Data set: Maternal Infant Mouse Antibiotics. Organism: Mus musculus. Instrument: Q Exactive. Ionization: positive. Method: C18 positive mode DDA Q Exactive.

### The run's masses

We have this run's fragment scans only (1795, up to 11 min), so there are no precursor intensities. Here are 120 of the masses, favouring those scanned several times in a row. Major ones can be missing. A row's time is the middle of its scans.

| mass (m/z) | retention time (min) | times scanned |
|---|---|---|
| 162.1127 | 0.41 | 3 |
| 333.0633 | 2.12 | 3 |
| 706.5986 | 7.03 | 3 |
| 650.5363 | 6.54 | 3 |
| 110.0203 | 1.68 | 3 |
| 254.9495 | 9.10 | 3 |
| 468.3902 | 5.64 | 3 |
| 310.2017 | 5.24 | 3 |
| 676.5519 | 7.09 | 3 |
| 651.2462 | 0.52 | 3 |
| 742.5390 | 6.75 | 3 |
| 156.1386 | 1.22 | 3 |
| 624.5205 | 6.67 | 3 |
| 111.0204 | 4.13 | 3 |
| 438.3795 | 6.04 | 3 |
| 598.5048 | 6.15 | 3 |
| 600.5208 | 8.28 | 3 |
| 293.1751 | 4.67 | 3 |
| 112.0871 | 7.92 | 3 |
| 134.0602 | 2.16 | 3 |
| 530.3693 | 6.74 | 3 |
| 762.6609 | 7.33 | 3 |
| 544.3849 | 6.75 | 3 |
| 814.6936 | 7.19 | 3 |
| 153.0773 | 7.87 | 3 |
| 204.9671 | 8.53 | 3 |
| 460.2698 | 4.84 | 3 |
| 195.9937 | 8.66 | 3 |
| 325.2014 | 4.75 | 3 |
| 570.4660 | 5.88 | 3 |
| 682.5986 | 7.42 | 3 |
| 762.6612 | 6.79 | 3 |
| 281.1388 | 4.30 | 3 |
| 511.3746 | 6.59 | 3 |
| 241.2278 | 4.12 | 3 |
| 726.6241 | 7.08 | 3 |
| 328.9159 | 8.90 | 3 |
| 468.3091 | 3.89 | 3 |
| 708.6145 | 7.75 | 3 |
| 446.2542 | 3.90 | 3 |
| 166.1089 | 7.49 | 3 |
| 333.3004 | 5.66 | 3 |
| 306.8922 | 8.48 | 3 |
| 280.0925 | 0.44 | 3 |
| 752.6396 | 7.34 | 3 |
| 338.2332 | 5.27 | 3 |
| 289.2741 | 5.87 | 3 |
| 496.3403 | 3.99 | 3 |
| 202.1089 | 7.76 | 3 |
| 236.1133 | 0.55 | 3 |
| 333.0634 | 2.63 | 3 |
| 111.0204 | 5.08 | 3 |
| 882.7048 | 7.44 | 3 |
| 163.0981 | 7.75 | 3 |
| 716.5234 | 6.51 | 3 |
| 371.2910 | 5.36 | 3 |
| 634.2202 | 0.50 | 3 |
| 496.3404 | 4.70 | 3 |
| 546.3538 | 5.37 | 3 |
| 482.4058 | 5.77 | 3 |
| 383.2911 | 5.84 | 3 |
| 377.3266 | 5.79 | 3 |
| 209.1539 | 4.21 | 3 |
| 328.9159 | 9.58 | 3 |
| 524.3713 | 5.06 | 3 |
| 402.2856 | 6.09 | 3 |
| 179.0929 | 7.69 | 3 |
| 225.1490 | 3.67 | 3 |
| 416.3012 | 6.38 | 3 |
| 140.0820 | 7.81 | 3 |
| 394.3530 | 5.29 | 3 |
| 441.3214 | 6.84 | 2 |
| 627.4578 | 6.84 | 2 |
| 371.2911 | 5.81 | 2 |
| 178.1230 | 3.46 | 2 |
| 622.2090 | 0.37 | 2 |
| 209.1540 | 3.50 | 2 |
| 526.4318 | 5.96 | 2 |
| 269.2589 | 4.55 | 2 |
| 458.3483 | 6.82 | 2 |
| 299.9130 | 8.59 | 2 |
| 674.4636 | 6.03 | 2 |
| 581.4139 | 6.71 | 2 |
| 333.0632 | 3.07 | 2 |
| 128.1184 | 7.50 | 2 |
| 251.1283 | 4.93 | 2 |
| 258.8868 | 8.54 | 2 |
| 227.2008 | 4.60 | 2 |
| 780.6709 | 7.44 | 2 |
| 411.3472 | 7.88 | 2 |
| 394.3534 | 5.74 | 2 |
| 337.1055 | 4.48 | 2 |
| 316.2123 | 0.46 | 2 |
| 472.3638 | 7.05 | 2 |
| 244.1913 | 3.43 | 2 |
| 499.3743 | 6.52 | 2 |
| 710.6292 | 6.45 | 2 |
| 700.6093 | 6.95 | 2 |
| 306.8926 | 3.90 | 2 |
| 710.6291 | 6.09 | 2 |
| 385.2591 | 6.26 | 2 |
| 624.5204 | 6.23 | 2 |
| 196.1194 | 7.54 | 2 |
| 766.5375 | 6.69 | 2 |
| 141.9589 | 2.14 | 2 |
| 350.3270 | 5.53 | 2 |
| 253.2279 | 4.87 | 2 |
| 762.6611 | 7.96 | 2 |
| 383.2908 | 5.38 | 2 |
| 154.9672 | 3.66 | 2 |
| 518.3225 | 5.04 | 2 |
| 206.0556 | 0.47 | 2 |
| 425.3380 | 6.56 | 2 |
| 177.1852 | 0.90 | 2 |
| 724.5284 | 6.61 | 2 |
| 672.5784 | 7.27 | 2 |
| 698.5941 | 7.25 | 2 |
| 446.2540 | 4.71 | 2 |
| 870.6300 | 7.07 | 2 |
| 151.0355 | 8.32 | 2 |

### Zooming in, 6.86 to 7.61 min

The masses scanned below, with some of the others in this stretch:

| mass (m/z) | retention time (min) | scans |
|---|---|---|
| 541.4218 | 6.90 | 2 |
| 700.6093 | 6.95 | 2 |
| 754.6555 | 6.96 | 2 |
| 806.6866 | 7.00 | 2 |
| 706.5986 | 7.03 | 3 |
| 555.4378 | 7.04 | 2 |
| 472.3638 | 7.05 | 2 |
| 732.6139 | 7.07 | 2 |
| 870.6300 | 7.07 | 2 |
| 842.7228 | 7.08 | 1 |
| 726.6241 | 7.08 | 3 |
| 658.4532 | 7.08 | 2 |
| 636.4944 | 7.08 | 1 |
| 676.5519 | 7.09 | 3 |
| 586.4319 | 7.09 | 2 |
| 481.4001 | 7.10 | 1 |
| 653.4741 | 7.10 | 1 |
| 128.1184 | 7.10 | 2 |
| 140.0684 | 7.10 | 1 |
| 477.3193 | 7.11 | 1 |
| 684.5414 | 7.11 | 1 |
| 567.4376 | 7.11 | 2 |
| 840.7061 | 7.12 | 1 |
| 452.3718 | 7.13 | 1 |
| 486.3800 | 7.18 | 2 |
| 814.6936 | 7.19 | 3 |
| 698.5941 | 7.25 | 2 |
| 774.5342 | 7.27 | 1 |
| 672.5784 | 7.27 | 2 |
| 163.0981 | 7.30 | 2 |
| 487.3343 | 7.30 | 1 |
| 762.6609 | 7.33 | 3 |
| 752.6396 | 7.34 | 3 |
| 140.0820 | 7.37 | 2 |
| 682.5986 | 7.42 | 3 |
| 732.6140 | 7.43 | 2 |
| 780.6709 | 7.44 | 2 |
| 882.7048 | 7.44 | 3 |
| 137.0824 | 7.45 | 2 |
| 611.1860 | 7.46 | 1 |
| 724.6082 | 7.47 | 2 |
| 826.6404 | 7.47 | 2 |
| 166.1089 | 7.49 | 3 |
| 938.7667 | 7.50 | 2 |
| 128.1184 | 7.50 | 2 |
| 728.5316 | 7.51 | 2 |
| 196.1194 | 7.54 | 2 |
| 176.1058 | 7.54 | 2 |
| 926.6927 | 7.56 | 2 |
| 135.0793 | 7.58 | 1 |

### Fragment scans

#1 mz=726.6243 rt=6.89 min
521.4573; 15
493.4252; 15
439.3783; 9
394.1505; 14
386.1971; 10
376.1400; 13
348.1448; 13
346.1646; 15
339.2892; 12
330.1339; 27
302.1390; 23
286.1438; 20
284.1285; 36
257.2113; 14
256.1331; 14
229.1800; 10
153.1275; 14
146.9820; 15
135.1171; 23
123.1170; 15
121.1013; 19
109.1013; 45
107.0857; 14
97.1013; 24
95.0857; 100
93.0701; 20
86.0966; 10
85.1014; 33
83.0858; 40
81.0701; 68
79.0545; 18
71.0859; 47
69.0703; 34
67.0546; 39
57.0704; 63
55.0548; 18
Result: Tentative composition C43H84NO7+. Another ion of the same compound would help confirm this. Confidence 0.67.

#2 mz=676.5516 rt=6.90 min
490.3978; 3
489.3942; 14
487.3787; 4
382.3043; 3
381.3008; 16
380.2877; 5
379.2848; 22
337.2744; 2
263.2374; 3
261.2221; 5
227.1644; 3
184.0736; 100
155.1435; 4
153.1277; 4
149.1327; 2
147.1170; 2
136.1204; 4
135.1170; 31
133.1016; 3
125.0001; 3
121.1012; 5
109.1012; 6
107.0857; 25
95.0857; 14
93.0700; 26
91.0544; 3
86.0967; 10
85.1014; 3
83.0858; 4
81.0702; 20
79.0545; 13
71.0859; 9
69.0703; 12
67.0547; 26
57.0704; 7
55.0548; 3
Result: The ion is best explained as C41H74NO6+.

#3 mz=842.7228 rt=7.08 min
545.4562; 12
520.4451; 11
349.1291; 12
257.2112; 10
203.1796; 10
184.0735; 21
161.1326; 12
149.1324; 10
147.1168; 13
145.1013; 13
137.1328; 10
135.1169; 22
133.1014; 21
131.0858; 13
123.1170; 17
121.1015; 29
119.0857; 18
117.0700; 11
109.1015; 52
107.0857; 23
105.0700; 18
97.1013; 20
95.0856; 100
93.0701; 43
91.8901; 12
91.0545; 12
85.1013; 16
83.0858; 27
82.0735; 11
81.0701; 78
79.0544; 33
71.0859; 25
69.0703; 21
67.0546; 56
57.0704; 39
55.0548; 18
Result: Tentative composition C53H96NO6+.

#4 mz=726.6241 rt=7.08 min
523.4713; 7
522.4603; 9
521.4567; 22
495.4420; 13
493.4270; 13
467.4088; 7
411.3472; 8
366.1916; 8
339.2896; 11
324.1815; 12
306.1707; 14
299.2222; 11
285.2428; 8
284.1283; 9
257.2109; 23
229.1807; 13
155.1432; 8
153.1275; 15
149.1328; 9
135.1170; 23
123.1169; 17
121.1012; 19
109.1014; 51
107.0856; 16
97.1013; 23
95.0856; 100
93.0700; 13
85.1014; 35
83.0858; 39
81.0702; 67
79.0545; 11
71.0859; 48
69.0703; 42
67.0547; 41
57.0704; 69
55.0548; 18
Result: Small ions: 109.1014 C8H13+, 95.0856 C7H11+, 81.0702 C6H9+, 71.0859 C5H11+, 57.0704 C4H9+. Tentative formulas, best first: C43H84NO7+ 0.84. Top candidate: [M+H]+ of C43H83NO7. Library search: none.

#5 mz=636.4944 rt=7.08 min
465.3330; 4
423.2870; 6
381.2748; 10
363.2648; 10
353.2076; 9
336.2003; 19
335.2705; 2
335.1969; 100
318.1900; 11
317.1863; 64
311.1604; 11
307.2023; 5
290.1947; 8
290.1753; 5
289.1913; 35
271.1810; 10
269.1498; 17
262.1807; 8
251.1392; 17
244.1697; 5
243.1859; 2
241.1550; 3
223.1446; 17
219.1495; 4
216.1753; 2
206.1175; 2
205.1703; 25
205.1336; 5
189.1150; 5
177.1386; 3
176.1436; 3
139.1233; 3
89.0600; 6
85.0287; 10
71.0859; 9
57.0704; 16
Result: Small ions: 89.0600 C4H9O2+, 85.0287 C4H5O2+, 71.0859 C5H11+, 57.0704 C4H9+. Formula: undetermined. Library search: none.

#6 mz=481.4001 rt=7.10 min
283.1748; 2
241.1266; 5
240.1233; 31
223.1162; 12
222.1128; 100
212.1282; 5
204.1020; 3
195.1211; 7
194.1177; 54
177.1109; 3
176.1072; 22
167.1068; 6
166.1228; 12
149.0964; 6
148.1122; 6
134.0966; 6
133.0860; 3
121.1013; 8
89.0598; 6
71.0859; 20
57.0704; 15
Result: Ion C28H53N2O4+, likely [M+NH4]+ of C28H49NO4; structure open. Confidence 0.80.

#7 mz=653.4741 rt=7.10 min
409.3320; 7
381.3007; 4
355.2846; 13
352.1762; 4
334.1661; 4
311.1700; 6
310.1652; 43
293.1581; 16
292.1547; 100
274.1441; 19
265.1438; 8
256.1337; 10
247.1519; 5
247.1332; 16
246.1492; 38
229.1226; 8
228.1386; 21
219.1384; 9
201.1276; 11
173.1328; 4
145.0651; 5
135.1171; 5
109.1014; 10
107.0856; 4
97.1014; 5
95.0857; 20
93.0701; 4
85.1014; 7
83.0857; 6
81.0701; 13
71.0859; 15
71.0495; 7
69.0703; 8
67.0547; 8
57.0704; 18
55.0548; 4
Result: Tentative composition C36H65N2O8+. Confidence 0.70.

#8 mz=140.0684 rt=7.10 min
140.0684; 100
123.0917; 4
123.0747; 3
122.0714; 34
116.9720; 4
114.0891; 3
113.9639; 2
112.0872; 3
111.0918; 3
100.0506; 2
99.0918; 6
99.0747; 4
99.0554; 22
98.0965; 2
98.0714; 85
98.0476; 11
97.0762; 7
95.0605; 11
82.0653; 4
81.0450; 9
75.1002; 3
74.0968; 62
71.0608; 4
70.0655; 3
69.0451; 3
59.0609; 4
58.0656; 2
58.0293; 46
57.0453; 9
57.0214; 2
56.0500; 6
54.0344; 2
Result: Composition C5H11NNaO2+; not identified further. Another ion of the same compound would help confirm this.

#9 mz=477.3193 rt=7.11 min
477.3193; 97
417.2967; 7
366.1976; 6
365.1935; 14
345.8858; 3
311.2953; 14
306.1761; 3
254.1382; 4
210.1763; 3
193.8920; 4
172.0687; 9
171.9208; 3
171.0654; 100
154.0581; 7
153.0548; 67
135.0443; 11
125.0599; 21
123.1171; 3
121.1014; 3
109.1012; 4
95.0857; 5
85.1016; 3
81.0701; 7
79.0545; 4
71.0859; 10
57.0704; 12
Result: Tentative composition C26H46NaO6+. Confidence 0.69.

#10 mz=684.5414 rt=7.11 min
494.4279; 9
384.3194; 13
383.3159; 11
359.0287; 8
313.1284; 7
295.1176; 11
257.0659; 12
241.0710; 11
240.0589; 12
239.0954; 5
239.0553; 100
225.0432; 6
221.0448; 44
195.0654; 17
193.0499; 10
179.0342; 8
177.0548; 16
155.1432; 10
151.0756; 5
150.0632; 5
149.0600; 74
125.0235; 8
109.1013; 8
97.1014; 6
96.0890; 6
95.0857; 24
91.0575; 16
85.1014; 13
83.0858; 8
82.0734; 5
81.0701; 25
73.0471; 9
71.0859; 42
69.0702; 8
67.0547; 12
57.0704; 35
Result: Tentative composition C39H74NO8+. Confidence 0.70.

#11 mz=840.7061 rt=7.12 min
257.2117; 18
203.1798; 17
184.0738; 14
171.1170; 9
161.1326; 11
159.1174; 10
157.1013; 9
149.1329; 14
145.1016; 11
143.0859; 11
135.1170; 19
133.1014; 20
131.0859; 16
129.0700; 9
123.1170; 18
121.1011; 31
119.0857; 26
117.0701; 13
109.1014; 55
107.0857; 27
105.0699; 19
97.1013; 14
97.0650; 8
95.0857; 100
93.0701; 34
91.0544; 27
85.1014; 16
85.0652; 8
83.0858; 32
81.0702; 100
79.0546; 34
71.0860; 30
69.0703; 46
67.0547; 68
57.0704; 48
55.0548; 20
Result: Ion C53H94NO6+, likely [M+NH4]+ of C53H90O6; structure open. Confidence 0.93.

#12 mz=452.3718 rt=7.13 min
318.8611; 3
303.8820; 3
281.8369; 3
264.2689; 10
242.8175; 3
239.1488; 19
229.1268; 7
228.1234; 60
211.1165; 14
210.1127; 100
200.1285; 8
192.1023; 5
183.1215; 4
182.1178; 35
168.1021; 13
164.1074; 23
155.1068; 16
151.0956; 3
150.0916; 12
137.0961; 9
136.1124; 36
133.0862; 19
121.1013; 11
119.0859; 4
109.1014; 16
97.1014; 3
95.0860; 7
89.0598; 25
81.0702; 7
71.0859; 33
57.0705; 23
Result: Tentative composition C27H50NO4+. Confidence 0.76. Likely class: Fatty Acyls.

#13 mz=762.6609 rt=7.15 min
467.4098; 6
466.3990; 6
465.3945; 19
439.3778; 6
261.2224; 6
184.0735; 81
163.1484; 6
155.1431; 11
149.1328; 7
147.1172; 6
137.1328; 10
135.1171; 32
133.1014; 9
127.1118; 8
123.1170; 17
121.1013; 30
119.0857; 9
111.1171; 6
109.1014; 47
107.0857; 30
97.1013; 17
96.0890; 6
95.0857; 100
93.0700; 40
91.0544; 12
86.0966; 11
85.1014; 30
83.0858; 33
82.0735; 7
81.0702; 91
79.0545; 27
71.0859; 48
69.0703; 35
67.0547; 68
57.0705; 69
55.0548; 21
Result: Small ions: 95.0857 C7H11+, 81.0702 C6H9+, 71.0859 C5H11+, 67.0547 C5H7+, 57.0705 C4H9+. Formula: undetermined. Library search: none.

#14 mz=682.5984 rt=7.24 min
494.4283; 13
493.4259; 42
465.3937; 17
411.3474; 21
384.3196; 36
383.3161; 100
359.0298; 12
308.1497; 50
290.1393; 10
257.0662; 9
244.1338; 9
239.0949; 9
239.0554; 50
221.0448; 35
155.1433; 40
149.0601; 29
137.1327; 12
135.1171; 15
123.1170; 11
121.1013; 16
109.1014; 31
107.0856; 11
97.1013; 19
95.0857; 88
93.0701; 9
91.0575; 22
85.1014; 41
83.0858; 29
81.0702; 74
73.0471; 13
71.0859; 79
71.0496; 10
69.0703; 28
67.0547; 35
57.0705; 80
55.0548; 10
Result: Composition C41H80NO6+; not identified further. Confidence 0.98.

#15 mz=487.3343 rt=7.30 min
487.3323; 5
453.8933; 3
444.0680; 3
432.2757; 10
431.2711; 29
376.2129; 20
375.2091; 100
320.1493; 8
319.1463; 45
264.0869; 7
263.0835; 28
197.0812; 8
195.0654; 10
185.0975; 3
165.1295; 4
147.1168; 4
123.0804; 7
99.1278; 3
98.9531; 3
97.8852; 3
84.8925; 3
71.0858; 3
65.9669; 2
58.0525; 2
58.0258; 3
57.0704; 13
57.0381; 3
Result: Ion C30H48O3P+, likely [M+H]+ of C30H47O3P; structure open. Confidence 0.93.
Structure candidates for C30H47O3P [M+H]+, most likely first: CCP(=O)(Oc1ccc(C(C)(C)C)cc1C(C)(C)C)Oc1ccc(C(C)(C)C)cc1C(C)(C)C (in silico), p=8%; bis(2,4-ditert-butyl-6-methylphenyl) hydrogen phosphite, Cc1cc(C(C)(C)C)cc(C(C)(C)C)c1OP(O)Oc1c(C)cc(C(C)(C)C)cc1C(C)(C)C, p=6%; bis(2,4-ditert-butylphenyl) ethyl phosphite, CCOP(Oc1ccc(C(C)(C)C)cc1C(C)(C)C)Oc1ccc(C(C)(C)C)cc1C(C)(C)C, p=4%; bis(2,6-ditert-butyl-4-methylphenyl) hydrogen phosphite, Cc1cc(C(C)(C)C)c(OP(O)Oc2c(C(C)(C)C)cc(C)cc2C(C)(C)C)c(C(C)(C)C)c1, p=4%; something else, p=78%

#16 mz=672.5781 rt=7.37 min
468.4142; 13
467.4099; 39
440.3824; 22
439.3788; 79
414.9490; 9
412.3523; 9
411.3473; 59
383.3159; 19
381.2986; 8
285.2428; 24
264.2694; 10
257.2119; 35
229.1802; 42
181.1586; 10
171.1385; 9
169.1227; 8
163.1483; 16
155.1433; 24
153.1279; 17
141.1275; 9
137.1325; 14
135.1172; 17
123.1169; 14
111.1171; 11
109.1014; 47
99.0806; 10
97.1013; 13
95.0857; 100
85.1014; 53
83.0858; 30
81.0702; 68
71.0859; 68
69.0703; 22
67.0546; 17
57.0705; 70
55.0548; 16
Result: Composition C39H78NO7+; not identified further. Confidence 0.92.

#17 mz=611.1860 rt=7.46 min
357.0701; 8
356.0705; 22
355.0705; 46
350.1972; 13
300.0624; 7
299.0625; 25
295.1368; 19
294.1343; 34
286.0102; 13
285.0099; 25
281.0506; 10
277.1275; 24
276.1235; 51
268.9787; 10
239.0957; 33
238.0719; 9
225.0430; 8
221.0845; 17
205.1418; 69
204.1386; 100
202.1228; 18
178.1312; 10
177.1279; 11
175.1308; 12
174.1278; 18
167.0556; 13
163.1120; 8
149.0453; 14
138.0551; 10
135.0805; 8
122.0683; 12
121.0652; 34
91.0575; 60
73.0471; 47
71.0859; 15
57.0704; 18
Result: Small ions: 174.1278 C12H16N+, 138.0551 C7H8NO2+, 121.0652 C8H9O+, 71.0859 C5H11+, 57.0704 C4H9+. Formula: undetermined. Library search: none.

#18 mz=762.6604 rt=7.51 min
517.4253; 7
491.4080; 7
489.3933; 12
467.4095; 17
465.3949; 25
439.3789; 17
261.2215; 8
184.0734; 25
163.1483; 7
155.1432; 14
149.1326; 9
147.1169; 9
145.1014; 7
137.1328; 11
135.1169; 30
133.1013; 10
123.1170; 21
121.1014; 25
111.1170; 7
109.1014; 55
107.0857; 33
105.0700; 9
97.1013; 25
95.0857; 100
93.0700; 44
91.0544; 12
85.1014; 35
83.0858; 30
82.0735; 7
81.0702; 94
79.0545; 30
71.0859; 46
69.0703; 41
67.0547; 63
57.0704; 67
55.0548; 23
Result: Ion C47H88NO6+, likely [M+NH4]+ of C47H84O6; structure open. Confidence 0.96.

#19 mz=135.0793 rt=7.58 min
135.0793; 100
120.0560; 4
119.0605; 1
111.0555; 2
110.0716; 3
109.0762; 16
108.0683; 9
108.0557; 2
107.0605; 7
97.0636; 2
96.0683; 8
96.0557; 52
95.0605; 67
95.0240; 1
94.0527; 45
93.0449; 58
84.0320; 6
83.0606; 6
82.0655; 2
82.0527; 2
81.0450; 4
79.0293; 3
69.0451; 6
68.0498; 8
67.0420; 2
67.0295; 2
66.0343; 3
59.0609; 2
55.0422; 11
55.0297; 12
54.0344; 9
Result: Losses from the precursor: HCN to 108.0683. Small ions: 107.0605 C6H7N2+, 96.0557 C4H6N3+, 95.0605 C5H7N2+, 93.0449 C5H5N2+, 68.0498 C4H6N+. Formula: undetermined. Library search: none.

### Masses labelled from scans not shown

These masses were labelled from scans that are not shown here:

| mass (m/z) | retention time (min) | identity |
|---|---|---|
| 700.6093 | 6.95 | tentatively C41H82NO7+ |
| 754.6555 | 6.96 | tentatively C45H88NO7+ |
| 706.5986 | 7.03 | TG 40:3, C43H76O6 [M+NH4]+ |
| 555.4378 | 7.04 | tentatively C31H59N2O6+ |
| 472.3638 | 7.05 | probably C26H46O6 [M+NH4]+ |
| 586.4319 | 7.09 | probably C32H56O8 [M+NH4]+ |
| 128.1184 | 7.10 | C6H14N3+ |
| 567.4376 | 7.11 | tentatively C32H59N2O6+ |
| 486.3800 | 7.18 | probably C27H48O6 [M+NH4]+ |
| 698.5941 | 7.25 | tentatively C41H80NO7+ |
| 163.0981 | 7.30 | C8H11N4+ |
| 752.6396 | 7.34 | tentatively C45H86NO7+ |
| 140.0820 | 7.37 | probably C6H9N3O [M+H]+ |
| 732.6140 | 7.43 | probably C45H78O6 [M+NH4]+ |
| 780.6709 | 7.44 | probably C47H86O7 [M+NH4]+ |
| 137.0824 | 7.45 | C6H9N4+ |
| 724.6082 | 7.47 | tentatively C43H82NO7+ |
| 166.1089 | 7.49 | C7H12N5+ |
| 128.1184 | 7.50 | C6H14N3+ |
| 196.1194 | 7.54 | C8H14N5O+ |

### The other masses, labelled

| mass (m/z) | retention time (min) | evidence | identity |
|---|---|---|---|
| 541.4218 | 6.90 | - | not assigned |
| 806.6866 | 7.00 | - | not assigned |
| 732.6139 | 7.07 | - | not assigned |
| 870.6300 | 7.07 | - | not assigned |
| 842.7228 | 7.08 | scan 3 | tentatively C53H96NO6+ |
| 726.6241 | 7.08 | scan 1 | tentatively C43H84NO7+ |
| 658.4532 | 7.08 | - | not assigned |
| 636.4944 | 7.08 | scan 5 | not assigned |
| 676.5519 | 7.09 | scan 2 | C41H74NO6+ |
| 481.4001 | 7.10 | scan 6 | probably C28H49NO4 [M+NH4]+ |
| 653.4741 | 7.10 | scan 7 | tentatively C36H65N2O8+ |
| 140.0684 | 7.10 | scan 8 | probably C5H11NNaO2+ |
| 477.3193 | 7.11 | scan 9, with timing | probably [M+Na]+ of the molecule that gives 472.3638 (C26H46O6) |
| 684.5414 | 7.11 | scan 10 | tentatively C39H74NO8+ |
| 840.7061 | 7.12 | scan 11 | probably C53H90O6 [M+NH4]+ |
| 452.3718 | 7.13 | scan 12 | tentatively C27H50NO4+ |
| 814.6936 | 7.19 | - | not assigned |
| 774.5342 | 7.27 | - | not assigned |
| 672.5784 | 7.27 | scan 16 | C39H78NO7+ |
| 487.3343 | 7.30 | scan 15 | probably C30H47O3P [M+H]+ |
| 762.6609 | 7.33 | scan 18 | probably C47H84O6 [M+NH4]+ |
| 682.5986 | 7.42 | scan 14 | C41H80NO6+ |
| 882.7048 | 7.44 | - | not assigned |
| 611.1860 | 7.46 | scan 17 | not assigned |
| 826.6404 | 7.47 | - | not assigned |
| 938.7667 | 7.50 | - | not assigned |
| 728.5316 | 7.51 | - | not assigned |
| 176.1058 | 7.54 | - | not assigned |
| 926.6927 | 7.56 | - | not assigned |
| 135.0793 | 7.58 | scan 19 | not assigned |

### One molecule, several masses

- At 7.05 min, 2 masses probably come from one molecule, C26H46O6: 472.3638 [M+NH4]+ and 477.3193 [M+Na]+.